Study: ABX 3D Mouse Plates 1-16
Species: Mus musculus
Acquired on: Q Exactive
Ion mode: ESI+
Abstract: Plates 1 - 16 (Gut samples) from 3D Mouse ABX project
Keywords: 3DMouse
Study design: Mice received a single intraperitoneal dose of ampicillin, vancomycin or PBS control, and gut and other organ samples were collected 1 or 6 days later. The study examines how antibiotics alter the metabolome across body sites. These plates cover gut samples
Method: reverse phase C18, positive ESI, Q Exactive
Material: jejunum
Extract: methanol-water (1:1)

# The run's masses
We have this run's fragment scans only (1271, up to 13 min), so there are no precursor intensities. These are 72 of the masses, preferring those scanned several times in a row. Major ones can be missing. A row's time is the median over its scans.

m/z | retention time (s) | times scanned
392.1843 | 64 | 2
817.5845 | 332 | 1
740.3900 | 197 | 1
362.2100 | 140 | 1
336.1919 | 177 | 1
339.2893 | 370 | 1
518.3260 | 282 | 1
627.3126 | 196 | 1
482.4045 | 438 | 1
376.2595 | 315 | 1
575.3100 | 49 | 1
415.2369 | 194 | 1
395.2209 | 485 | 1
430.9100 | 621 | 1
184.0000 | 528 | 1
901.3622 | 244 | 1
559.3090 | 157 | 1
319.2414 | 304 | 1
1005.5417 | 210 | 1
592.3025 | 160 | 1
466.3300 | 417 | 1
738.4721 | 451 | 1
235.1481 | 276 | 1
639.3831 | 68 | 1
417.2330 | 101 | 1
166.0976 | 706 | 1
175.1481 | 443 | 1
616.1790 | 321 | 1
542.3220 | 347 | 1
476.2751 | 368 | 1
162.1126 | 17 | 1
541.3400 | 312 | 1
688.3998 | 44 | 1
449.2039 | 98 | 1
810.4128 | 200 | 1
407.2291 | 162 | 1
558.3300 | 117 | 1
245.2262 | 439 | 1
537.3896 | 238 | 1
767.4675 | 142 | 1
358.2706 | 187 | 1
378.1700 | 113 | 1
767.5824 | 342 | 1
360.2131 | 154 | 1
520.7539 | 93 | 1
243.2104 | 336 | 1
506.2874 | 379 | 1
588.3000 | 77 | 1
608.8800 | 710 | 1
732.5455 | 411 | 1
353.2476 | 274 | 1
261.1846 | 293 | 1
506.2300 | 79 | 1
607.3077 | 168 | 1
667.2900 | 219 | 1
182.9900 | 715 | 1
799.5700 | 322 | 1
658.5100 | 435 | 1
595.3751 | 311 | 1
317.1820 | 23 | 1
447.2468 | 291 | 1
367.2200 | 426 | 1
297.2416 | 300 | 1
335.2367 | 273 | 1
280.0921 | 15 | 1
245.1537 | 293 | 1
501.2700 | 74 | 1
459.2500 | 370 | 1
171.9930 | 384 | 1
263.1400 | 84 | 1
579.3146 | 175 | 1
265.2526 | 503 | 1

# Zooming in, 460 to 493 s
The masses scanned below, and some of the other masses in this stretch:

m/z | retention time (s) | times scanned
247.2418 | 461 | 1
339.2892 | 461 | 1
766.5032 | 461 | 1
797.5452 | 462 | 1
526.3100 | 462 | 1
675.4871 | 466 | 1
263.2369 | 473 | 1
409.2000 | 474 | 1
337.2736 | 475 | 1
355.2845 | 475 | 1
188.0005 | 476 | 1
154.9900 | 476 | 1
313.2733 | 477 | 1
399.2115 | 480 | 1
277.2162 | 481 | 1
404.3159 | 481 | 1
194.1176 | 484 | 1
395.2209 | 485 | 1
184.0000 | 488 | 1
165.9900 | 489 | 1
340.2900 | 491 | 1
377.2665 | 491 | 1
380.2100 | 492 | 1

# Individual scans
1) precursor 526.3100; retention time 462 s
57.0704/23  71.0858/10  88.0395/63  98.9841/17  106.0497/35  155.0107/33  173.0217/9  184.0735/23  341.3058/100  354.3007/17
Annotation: Fragments with one fitting formula: 106.0497 C3H8NO3+, 88.0395 C3H6NO2+, 71.0858 C5H11+, 57.0704 C4H9+. Formula: undetermined. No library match.

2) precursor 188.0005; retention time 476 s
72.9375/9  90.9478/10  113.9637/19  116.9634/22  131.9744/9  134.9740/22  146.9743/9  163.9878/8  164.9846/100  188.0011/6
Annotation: Reads as inorganic or metal-containing ion.

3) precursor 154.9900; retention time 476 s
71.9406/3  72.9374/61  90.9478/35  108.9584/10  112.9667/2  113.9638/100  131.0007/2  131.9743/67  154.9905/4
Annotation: Reads as inorganic or metal-containing ion.

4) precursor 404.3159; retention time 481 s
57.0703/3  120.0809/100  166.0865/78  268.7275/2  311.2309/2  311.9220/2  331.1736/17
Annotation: [M+H]+ of C25H41NO3; probably Phe-C16:0, CCCCCCCCCCCCCCCC(=O)NC(Cc1ccccc1)C(=O)O or a near isomer.
Peak assignments: 120.0809 C8H10N+ | 166.0865 C9H12NO2+

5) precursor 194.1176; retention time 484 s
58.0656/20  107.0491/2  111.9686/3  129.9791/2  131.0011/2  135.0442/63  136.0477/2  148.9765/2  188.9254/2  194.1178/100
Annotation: Tentatively (4-carboxyphenyl)methyl-trimethylazanium, C[N+](C)(C)Cc1ccc(C(=O)O)cc1 (C11H16NO2, [M]+).
Peak assignments: 58.0656 C3H8N+ | 135.0442 C8H7O2+ | 194.1178 C11H16NO2+ (precursor)
Possible structures for C11H16NO2 [M]+ (probability): (4-carboxyphenyl)methyl-trimethylazanium, C[N+](C)(C)Cc1ccc(C(=O)O)cc1, p=0.57 | (3-carboxyphenyl)methyl-trimethylazanium, C[N+](C)(C)Cc1cccc(C(=O)O)c1, p=0.06 | none of these, p=0.37

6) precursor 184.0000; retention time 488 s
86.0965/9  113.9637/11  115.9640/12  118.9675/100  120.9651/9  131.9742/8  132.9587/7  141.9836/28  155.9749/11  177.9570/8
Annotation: Reads as inorganic or metal-containing ion.

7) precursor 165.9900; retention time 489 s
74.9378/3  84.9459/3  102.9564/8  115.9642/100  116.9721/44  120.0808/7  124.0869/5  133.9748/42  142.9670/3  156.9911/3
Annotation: Reads as inorganic or metal-containing ion.

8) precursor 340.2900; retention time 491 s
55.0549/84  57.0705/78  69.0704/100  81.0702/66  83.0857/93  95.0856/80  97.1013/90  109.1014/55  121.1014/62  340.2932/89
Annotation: Fragments with one fitting formula: 121.1014 C9H13+, 109.1014 C8H13+, 97.1013 C7H13+, 95.0856 C7H11+, 83.0857 C6H11+, 81.0702 C6H9+, 69.0704 C5H9+, 57.0705 C4H9+, 55.0549 C4H7+. Formula: undetermined. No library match.

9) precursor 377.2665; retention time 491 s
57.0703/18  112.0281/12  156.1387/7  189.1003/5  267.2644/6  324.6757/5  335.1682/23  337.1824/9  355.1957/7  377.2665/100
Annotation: Tentative composition C21H38NaO4+. Another ion of the same compound would help confirm this.

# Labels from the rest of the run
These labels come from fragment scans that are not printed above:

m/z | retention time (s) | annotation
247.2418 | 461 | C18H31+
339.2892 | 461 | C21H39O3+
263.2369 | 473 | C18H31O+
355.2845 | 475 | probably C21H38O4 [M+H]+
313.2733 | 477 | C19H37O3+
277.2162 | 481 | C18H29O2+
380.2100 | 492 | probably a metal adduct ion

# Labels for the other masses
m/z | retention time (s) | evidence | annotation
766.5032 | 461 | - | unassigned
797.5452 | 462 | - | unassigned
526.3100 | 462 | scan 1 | unassigned
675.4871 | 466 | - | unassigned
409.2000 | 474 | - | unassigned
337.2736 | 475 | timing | probably [M+H-H2O]+ of the molecule that gives 355.2845 (C21H38O4)
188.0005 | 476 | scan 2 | probably an inorganic or metal-containing ion
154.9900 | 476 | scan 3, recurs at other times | probably an inorganic or metal-containing ion (perhaps background, or a peak's tail)
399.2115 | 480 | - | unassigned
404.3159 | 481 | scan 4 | likely Phe-C16:0 or an isomer, C25H41NO3 [M+H]+
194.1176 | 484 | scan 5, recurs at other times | tentatively (4-carboxyphenyl)methyl-trimethylazanium, C11H16NO2 [M]+, usually a lab contaminant (perhaps background, or a peak's tail)
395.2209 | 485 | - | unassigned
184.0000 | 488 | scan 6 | probably an inorganic or metal-containing ion
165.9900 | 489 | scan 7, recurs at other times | probably an inorganic or metal-containing ion (perhaps background, or a peak's tail)
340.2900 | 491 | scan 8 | unassigned
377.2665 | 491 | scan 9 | tentatively C21H38NaO4+

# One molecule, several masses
- At 475 s, 2 masses probably come from one molecule, C21H38O4: 355.2845 [M+H]+ and 337.2736 [M+H-H2O]+.